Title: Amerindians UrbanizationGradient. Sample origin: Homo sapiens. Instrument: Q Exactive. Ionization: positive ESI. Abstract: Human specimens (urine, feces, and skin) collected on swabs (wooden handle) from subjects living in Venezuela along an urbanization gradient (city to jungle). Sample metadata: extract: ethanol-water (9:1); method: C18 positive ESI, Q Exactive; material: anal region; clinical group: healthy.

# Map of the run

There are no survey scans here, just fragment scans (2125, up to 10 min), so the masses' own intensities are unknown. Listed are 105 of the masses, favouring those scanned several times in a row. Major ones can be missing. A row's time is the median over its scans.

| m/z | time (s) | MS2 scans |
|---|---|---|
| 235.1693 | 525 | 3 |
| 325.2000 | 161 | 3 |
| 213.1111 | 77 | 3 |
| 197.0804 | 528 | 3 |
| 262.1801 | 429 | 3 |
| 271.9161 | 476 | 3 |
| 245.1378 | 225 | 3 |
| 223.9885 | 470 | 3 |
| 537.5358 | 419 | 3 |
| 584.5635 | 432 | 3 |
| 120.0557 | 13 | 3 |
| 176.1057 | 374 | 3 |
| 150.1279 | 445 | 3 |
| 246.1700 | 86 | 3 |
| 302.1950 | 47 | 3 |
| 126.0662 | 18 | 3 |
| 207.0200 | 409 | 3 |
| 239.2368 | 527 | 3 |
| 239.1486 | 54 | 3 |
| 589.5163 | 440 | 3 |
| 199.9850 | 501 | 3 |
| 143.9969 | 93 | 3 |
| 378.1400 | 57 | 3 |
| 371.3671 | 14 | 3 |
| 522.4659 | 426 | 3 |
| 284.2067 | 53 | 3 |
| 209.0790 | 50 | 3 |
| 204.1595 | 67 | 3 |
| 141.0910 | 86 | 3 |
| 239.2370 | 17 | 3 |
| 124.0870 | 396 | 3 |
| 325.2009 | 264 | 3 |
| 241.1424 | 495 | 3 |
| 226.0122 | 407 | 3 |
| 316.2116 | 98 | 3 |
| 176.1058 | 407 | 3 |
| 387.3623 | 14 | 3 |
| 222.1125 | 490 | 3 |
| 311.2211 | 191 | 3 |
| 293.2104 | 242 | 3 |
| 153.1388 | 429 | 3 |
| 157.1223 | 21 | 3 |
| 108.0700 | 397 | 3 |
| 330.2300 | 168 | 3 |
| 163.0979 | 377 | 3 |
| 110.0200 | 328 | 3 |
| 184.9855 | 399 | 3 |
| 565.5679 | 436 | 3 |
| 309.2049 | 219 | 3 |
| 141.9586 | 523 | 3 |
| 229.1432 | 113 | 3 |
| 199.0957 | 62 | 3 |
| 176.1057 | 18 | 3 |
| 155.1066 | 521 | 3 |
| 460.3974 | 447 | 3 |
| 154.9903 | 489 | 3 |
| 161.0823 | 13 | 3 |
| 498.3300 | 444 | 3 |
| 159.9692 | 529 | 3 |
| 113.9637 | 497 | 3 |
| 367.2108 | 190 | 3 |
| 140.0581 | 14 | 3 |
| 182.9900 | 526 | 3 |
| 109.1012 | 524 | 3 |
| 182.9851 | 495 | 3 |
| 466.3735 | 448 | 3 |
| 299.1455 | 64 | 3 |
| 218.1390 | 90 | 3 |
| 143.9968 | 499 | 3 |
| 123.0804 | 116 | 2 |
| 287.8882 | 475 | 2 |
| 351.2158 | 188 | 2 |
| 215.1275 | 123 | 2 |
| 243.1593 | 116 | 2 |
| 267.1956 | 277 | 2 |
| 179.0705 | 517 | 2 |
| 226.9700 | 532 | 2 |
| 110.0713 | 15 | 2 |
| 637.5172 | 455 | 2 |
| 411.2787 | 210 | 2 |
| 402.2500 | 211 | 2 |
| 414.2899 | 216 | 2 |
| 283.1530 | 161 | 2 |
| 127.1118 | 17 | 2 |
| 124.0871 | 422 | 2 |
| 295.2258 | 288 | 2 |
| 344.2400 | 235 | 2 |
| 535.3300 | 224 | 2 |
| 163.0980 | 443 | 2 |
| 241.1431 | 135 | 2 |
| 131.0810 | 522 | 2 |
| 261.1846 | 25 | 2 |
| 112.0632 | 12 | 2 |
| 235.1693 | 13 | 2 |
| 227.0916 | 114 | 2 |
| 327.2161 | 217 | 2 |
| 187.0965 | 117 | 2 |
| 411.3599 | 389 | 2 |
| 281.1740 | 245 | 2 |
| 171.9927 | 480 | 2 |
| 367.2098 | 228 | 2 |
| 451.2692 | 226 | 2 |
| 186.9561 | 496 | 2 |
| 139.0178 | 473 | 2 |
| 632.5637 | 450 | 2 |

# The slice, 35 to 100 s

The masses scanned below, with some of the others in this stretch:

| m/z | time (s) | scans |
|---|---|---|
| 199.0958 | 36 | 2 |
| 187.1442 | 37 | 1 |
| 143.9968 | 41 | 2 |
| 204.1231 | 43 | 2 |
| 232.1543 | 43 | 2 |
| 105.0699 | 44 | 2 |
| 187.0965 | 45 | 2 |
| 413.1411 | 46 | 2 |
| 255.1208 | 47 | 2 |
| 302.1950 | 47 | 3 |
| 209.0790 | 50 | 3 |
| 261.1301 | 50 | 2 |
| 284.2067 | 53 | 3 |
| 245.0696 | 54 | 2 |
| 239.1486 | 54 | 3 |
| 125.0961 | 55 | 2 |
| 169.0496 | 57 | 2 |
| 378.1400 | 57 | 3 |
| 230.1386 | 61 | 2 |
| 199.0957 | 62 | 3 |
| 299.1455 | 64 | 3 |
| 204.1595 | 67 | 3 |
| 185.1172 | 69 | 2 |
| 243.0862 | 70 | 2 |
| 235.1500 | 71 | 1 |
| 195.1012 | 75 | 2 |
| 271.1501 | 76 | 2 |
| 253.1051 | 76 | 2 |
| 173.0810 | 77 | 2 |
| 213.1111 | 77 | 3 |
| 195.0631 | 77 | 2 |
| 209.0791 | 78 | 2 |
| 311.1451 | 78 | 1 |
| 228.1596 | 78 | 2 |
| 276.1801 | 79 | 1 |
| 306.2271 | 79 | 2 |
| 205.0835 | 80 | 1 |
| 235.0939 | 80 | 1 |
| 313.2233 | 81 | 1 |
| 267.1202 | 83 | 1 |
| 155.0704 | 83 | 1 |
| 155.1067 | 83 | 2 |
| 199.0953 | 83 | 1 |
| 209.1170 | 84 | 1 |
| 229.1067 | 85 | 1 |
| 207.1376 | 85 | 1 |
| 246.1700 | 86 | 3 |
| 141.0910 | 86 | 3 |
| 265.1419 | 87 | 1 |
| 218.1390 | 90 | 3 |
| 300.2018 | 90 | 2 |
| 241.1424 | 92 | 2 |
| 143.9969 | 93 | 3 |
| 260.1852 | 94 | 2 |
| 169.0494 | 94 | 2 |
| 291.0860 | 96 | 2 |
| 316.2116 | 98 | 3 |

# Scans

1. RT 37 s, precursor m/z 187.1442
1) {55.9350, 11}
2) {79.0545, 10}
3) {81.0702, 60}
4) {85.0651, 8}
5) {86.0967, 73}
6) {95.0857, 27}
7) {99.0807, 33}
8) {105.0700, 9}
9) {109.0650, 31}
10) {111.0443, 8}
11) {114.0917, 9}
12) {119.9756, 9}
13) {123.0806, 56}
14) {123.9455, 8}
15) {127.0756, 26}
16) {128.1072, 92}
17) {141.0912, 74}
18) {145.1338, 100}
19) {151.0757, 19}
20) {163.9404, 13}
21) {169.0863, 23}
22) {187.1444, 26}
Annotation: Composition C9H19N2O2+; not identified further. Class: Carboxylic acids and derivatives.
Peak assignments: 187.1444 = C9H19N2O2+ precursor | 145.1338 = C7H17N2O+ loss of C2H2O | 141.0912 = C8H13O2+ loss of CH6N2 | 128.1072 = C7H14NO+ loss of C2H5NO | 127.0756 = C7H11O2+ loss of C2H8N2 | 114.0917 = C6H12NO+ loss of C3H7NO | 109.0650 = C7H9O+ | 105.0700 = C8H9+ | 99.0807 = C6H11O+ loss of C3H8N2O | 95.0857 = C7H11+ loss of C2H8N2O2 | 86.0967 = C5H12N+ | 85.0651 = C5H9O+ | 81.0702 = C6H9+ | 79.0545 = C6H7+

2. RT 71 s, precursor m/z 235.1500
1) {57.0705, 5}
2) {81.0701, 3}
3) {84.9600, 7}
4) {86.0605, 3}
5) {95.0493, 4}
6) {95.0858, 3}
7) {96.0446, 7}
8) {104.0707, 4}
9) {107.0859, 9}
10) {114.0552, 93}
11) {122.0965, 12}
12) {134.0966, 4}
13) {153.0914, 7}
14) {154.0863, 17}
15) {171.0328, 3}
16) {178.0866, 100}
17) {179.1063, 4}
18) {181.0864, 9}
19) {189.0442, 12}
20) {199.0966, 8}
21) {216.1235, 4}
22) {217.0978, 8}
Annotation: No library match. No confident formula. Small ions: 107.0859 C8H11+.

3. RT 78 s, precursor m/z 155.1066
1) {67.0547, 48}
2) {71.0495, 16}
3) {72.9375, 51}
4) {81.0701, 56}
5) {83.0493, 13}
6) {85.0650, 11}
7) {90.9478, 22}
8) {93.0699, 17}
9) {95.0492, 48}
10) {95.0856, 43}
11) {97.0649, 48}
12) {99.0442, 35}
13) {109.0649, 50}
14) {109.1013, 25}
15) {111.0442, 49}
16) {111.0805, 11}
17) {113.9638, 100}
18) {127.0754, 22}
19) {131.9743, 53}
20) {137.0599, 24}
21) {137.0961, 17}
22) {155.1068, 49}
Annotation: Likely formula C9H14O2 ([M+H]+, ion C9H15O2+).
Peak assignments: 155.1068 = C9H15O2+ precursor | 137.0961 = C9H13O+ loss of H2O | 127.0754 = C7H11O2+ loss of C2H4 | 111.0805 = C7H11O+ loss of C2H4O | 111.0442 = C6H7O2+ loss of C3H8 | 109.1013 = C8H13+ loss of CH2O2 | 109.0649 = C7H9O+ loss of C2H6O | 99.0442 = C5H7O2+ loss of C4H8 | 97.0649 = C6H9O+ loss of C3H6O | 95.0856 = C7H11+ loss of C2H4O2 | 95.0492 = C6H7O+ loss of C3H8O | 93.0699 = C7H9+ loss of C2H6O2 | 85.0650 = C5H9O+ loss of C4H6O | 83.0493 = C5H7O+ loss of C4H8O | 81.0701 = C6H9+ loss of C3H6O2 | 71.0495 = C4H7O+ loss of C5H8O | 67.0547 = C5H7+ loss of C4H8O2

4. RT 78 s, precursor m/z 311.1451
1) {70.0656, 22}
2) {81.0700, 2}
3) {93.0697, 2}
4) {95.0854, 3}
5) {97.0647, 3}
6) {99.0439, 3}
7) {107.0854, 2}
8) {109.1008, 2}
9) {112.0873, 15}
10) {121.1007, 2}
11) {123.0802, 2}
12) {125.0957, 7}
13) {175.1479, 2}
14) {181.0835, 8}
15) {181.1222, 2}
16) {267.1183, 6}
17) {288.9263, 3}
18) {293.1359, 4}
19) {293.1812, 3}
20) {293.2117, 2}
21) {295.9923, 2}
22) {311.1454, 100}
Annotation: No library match. No confident formula. Losses from the precursor: H2O to 293.1359. Small ions: 109.1008 C8H13+, 107.0854 C8H11+, 95.0854 C7H11+, 93.0697 C7H9+, 81.0700 C6H9+, 70.0656 C4H8N+.

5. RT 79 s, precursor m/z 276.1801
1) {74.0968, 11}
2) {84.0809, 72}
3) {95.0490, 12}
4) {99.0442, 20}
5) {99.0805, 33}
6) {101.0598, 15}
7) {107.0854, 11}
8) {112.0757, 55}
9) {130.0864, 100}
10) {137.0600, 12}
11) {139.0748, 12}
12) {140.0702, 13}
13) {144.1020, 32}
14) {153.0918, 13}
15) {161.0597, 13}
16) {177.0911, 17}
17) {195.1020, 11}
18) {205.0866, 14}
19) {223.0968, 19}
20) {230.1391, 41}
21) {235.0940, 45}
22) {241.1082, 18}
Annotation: Tentative composition C13H26NO5+.
Peak assignments: 230.1391 = C11H20NO4+ loss of C2H6O | 195.1020 = C11H15O3+ | 177.0911 = C11H13O2+ | 144.1020 = C7H14NO2+ | 140.0702 = C7H10NO2+ | 139.0748 = C8H11O2+ | 137.0600 = C8H9O2+ | 130.0864 = C6H12NO2+ | 112.0757 = C6H10NO+ | 107.0854 = C8H11+ | 101.0598 = C5H9O2+ | 99.0805 = C6H11O+ | 99.0442 = C5H7O2+ | 95.0490 = C6H7O+ | 84.0809 = C5H10N+ | 74.0968 = C4H12N+

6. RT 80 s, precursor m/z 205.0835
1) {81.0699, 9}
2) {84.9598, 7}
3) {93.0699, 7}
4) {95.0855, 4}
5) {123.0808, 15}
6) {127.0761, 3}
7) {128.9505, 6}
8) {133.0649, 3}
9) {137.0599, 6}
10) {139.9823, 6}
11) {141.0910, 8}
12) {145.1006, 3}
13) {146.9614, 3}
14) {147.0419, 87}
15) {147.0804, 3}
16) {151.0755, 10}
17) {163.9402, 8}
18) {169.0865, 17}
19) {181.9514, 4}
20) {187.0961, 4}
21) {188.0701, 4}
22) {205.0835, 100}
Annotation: Tentative composition C10H14NaO3+.
Peak assignments: 205.0835 = C10H14NaO3+ precursor | 169.0865 = C9H13O3+ loss of CHNa | 151.0755 = C9H11O2+ loss of CH3NaO | 147.0419 = C7H8NaO2+ loss of C3H6O | 141.0910 = C8H13O2+ loss of C2HNaO | 137.0599 = C8H9O2+ loss of C2H5NaO | 95.0855 = C7H11+ | 93.0699 = C7H9+ | 81.0699 = C6H9+

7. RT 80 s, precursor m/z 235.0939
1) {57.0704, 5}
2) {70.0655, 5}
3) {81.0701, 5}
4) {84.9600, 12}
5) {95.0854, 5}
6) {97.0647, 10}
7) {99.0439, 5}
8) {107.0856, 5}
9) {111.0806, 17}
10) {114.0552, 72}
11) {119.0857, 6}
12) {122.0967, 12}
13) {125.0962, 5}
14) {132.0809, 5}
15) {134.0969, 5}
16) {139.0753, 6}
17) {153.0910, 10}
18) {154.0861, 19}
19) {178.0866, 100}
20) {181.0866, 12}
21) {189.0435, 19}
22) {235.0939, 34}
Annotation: Tentative composition C11H16NaO4+. A better scan would help confirm this. Much of the strong signal is not assigned to this ion.

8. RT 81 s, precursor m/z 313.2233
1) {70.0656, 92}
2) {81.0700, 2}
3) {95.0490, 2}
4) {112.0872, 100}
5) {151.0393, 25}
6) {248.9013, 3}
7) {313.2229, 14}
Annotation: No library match. Tentative formulas, best first: C15H29N4O3+ 0.35. Small ions: 70.0656 C4H8N+.

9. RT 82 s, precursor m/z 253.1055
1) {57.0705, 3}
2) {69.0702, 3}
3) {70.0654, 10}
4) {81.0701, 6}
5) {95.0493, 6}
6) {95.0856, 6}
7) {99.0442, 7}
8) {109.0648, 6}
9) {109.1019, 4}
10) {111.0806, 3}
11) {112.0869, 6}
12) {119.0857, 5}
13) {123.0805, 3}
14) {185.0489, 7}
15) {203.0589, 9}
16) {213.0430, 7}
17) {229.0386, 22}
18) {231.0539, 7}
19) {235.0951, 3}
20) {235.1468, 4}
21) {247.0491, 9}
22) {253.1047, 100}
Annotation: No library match. No confident formula. Losses from the precursor: H2O to 235.0951, C2H8NO4P to 112.0869. Small ions: 119.0857 C9H11+, 112.0869 C5H10N3+, 111.0806 C7H11O+, 109.1019 C8H13+, 99.0442 C5H7O2+, 95.0856 C7H11+, 95.0493 C6H7O+, 81.0701 C6H9+, 70.0654 C4H8N+, 69.0702 C5H9+, 57.0705 C4H9+.

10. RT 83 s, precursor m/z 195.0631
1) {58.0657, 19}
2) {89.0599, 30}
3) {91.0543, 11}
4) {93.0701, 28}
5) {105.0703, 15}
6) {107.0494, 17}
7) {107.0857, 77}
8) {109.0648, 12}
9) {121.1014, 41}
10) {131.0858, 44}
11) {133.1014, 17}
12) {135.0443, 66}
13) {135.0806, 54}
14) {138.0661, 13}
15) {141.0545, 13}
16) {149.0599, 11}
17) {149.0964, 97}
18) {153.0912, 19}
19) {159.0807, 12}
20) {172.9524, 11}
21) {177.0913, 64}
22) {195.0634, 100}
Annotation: Tentative composition C8H12NaO4+. A better scan would help confirm this.

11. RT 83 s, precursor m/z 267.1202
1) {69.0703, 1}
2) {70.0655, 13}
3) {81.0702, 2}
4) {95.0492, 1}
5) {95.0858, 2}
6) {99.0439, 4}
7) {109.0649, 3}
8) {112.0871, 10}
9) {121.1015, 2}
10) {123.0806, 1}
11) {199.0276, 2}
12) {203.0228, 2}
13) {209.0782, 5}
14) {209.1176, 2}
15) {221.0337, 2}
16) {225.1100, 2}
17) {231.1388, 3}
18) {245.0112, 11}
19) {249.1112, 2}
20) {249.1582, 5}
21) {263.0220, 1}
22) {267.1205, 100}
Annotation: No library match. No confident formula. Losses from the precursor: C2H2O to 225.1100. Small ions: 109.0649 C7H9O+, 95.0858 C7H11+, 95.0492 C6H7O+, 81.0702 C6H9+, 70.0655 C4H8N+, 69.0703 C5H9+.

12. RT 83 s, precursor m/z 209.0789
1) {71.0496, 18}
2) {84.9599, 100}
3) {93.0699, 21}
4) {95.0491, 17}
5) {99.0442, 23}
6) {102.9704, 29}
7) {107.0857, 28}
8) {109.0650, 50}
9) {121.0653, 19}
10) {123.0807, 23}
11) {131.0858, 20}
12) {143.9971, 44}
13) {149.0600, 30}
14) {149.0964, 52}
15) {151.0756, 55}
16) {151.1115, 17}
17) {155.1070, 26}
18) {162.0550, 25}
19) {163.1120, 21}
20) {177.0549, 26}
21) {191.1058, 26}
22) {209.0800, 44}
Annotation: Composition C9H14NaO4+; not identified further. This ion alone may not settle the call.

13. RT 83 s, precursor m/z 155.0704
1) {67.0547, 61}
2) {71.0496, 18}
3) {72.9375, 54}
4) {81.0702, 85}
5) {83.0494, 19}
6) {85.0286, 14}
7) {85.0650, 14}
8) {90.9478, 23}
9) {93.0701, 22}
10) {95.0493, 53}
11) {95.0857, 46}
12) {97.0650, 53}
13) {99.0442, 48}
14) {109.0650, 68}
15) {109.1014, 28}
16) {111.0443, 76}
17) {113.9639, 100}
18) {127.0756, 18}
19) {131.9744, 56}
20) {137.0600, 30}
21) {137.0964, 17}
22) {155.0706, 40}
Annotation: Composition C8H11O3+; not identified further.
Peak assignments: 155.0706 = C8H11O3+ precursor | 137.0600 = C8H9O2+ loss of H2O | 127.0756 = C7H11O2+ loss of CO | 111.0443 = C6H7O2+ loss of C2H4O | 109.0650 = C7H9O+ loss of CH2O2 | 99.0442 = C5H7O2+ loss of C3H4O | 97.0650 = C6H9O+ loss of C2H2O2 | 95.0493 = C6H7O+ loss of C2H4O2 | 93.0701 = C7H9+ loss of CH2O3 | 85.0650 = C5H9O+ loss of C3H2O2 | 85.0286 = C4H5O2+ loss of C4H6O | 83.0494 = C5H7O+ loss of C3H4O2 | 81.0702 = C6H9+ loss of C2H2O3 | 71.0496 = C4H7O+ loss of C4H4O2 | 67.0547 = C5H7+ loss of C3H4O3

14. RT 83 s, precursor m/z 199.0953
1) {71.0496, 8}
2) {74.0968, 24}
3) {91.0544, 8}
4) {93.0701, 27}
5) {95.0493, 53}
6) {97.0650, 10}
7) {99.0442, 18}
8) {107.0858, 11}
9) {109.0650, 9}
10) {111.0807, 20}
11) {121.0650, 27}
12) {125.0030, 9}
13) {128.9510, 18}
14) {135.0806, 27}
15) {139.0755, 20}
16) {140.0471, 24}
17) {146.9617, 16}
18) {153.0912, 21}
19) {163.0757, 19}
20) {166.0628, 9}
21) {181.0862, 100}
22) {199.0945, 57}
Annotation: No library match. No confident formula. Small ions: 121.0650 C8H9O+, 111.0807 C7H11O+, 109.0650 C7H9O+, 107.0858 C8H11+, 99.0442 C5H7O2+, 97.0650 C6H9O+, 95.0493 C6H7O+, 93.0701 C7H9+, 91.0544 C7H7+, 71.0496 C4H7O+.

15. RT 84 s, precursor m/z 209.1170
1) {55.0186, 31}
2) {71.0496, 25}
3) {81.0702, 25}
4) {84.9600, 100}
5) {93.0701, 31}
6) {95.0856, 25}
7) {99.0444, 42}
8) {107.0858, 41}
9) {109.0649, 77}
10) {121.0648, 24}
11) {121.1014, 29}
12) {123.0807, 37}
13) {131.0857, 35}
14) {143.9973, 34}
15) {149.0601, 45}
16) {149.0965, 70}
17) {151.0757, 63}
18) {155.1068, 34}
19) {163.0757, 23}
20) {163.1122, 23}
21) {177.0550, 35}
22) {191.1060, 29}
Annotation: Composition C12H17O3+; not identified further.
Peak assignments: 191.1060 = C12H15O2+ loss of H2O | 163.1122 = C11H15O+ loss of CH2O2 | 163.0757 = C10H11O2+ loss of C2H6O | 155.1068 = C9H15O2+ loss of C3H2O | 151.0757 = C9H11O2+ loss of C3H6O | 149.0965 = C10H13O+ loss of C2H4O2 | 149.0601 = C9H9O2+ loss of C3H8O | 131.0857 = C10H11+ loss of C2H6O3 | 121.0648 = C8H9O+ loss of C4H8O2 | 109.0649 = C7H9O+ | 107.0858 = C8H11+ | 99.0444 = C5H7O2+ | 95.0856 = C7H11+ | 93.0701 = C7H9+ | 81.0702 = C6H9+ | 71.0496 = C4H7O+ | 55.0186 = C3H3O+

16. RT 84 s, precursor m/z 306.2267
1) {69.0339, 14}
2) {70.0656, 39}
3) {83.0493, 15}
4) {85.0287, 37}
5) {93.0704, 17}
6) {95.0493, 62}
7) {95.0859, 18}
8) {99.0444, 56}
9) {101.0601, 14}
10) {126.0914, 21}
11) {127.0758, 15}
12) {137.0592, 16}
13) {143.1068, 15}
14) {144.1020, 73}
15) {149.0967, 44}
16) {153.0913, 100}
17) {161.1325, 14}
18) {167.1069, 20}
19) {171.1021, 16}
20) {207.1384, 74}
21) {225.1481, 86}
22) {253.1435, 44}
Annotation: Tentative composition C15H32NO5+. A better scan would help confirm this.
Peak assignments: 225.1481 = C13H21O3+ | 207.1384 = C13H19O2+ | 167.1069 = C10H15O2+ | 161.1325 = C12H17+ | 153.0913 = C9H13O2+ | 149.0967 = C10H13O+ | 143.1068 = C8H15O2+ | 137.0592 = C8H9O2+ | 127.0758 = C7H11O2+ | 101.0601 = C5H9O2+ | 99.0444 = C5H7O2+ | 95.0859 = C7H11+ | 95.0493 = C6H7O+ | 93.0704 = C7H9+ | 85.0287 = C4H5O2+ | 83.0493 = C5H7O+ | 69.0339 = C4H5O+

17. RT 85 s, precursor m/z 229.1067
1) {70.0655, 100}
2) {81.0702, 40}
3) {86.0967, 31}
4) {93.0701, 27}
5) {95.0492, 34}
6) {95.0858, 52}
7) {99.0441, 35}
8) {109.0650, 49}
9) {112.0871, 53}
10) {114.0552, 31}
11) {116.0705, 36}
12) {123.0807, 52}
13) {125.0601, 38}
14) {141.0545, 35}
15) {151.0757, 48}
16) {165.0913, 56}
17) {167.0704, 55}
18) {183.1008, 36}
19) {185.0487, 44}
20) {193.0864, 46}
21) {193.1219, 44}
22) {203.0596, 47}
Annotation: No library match. No confident formula. Losses from the precursor: 2 H2O to 193.0864, CH2O2 to 183.1008, CH2O2 + H2O to 165.0913. Small ions: 125.0601 C7H9O2+, 109.0650 C7H9O+, 95.0858 C7H11+, 93.0701 C7H9+, 86.0967 C5H12N+, 81.0702 C6H9+, 70.0655 C4H8N+.

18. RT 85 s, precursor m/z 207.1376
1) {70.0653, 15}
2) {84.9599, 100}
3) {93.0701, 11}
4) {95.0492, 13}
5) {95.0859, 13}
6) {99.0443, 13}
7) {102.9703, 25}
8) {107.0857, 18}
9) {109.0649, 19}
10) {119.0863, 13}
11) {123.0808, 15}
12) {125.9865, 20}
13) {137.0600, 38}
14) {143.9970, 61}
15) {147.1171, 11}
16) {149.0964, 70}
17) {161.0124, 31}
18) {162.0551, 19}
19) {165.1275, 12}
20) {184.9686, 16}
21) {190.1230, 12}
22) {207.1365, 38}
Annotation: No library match. No confident formula. Losses from the precursor: C2H2O to 165.1275, C2H4O2 to 147.1171. Small ions: 149.0964 C10H13O+, 147.1171 C11H15+, 119.0863 C9H11+, 107.0857 C8H11+, 99.0443 C5H7O2+, 95.0859 C7H11+, 95.0492 C6H7O+, 93.0701 C7H9+, 70.0653 C4H8N+.

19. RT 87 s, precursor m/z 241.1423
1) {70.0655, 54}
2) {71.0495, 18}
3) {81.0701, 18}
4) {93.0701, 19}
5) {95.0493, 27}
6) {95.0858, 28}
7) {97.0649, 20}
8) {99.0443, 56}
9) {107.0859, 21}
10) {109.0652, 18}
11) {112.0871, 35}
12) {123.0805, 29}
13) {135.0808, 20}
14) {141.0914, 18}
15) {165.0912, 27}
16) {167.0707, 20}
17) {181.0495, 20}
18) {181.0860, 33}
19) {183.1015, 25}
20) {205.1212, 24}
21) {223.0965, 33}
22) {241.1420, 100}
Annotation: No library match. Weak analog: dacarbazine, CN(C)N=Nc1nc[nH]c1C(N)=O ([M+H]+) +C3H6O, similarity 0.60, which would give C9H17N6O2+. No confident formula. Losses from the precursor: 2 H2O to 205.1212. Small ions: 141.0914 C8H13O2+, 109.0652 C7H9O+, 107.0859 C8H11+, 99.0443 C5H7O2+, 97.0649 C6H9O+, 95.0858 C7H11+, 95.0493 C6H7O+, 93.0701 C7H9+, 81.0701 C6H9+, 71.0495 C4H7O+, 70.0655 C4H8N+.

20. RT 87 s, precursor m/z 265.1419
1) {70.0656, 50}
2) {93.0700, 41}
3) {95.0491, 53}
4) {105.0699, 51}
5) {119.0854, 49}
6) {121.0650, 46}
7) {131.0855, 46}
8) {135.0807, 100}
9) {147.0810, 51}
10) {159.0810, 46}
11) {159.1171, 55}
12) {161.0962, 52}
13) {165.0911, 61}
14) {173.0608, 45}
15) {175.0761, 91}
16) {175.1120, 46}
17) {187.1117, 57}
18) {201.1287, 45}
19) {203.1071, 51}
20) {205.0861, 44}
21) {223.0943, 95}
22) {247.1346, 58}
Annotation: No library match. No confident formula. Losses from the precursor: C3H6 to 223.0943. Small ions: 159.1171 C12H15+, 131.0855 C10H11+, 121.0650 C8H9O+, 119.0854 C9H11+, 105.0699 C8H9+, 93.0700 C7H9+, 70.0656 C4H8N+.

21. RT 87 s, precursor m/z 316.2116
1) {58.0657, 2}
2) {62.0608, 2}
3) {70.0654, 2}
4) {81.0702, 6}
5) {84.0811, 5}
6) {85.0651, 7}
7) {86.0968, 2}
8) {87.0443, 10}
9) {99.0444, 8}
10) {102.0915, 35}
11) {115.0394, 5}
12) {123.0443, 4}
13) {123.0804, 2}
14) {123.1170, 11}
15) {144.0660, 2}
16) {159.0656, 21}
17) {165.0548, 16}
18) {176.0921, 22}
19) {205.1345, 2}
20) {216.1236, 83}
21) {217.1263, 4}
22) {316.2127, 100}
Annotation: Tentatively COC(=O)CCC(=O)OCCN1C(C)(C)CC(O)CC1(C)C (C16H29NO5, [M+H]+).
Peak assignments: 316.2127 = C16H30NO5+ precursor | 216.1236 = C10H18NO4+ | 176.0921 = C7H14NO4+ | 165.0548 = C9H9O3+ | 159.0656 = C7H11O4+ | 123.1170 = C9H15+ | 123.0443 = C7H7O2+ | 115.0394 = C5H7O3+ | 102.0915 = C5H12NO+ | 99.0444 = C5H7O2+ | 87.0443 = C4H7O2+ | 85.0651 = C5H9O+ | 84.0811 = C5H10N+ | 81.0702 = C6H9+
Possible structures for C16H29NO5 [M+H]+ (probability): COC(=O)CCC(=O)OCCN1C(C)(C)CC(O)CC1(C)C: 62% | C=C(CC(=O)OC)OOCCN1C(C)(C)CC(O)CC1(C)C: 6% | COC(=O)CCC(=O)OCCN1C(C)(C)CCC(O)C1(C)C: 3% | other: 29%

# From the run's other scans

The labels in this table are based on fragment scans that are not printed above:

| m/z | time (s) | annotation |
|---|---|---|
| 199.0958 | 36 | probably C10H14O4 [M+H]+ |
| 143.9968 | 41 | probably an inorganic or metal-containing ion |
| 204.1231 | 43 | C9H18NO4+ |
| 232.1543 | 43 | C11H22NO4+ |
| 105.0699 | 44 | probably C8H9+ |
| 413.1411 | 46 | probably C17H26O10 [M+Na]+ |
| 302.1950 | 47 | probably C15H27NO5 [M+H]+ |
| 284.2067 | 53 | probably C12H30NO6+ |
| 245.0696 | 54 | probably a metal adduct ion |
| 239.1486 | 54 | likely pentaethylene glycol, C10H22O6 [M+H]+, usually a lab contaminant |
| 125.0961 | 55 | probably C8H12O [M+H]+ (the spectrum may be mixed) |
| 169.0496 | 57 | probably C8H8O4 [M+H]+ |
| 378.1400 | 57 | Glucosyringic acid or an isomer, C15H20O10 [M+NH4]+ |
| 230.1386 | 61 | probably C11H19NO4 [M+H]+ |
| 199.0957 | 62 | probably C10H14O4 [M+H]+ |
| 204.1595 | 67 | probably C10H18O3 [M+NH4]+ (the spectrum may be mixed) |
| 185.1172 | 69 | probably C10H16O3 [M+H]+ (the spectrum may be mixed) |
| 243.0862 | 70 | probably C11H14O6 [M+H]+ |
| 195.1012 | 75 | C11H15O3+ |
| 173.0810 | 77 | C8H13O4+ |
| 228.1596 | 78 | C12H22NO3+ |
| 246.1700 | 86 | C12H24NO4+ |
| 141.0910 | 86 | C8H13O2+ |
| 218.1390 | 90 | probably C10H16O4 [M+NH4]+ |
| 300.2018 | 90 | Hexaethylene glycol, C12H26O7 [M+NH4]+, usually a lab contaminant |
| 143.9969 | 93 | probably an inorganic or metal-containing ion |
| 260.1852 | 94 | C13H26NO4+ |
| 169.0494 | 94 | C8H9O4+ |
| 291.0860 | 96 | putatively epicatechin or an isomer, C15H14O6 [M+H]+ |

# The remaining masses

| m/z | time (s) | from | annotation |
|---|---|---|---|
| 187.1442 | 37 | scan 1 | C9H19N2O2+ |
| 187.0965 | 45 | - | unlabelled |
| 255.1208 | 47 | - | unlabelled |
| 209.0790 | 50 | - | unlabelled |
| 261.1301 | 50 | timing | probably [M+Na]+ of the molecule that gives 239.1486 (likely pentaethylene glycol), usually a lab contaminant |
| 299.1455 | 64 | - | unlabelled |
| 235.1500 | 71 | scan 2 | unlabelled |
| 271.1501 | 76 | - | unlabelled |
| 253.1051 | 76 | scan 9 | unlabelled |
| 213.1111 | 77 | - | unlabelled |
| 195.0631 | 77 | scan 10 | tentatively C8H12NaO4+ |
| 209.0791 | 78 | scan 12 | probably C9H14NaO4+ |
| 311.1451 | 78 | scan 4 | unlabelled |
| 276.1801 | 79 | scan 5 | tentatively C13H26NO5+ |
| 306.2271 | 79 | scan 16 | tentatively C15H32NO5+ |
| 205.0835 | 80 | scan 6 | tentatively C10H14NaO3+ |
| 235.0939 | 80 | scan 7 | tentatively C11H16NaO4+ (the spectrum may be mixed) |
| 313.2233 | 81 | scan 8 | unlabelled |
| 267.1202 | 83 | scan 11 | unlabelled |
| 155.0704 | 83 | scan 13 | C8H11O3+ |
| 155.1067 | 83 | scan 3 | probably C9H14O2 [M+H]+ |
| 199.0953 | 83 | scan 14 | unlabelled |
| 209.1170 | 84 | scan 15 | C12H17O3+ |
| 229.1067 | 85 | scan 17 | unlabelled |
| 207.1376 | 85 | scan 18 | unlabelled |
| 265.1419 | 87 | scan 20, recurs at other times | unlabelled (perhaps background, or a peak's tail) |
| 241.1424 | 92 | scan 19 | unlabelled |
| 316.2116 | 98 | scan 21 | tentatively COC(=O)CCC(=O)OCCN1C(C)(C)CC(O)CC1(C)C, C16H29NO5 [M+H]+, usually a lab contaminant |

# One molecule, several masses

- At 54 s, 2 masses probably come from one molecule, likely pentaethylene glycol (C10H22O6), usually a lab contaminant: 239.1486 [M+H]+ and 261.1301 [M+Na]+.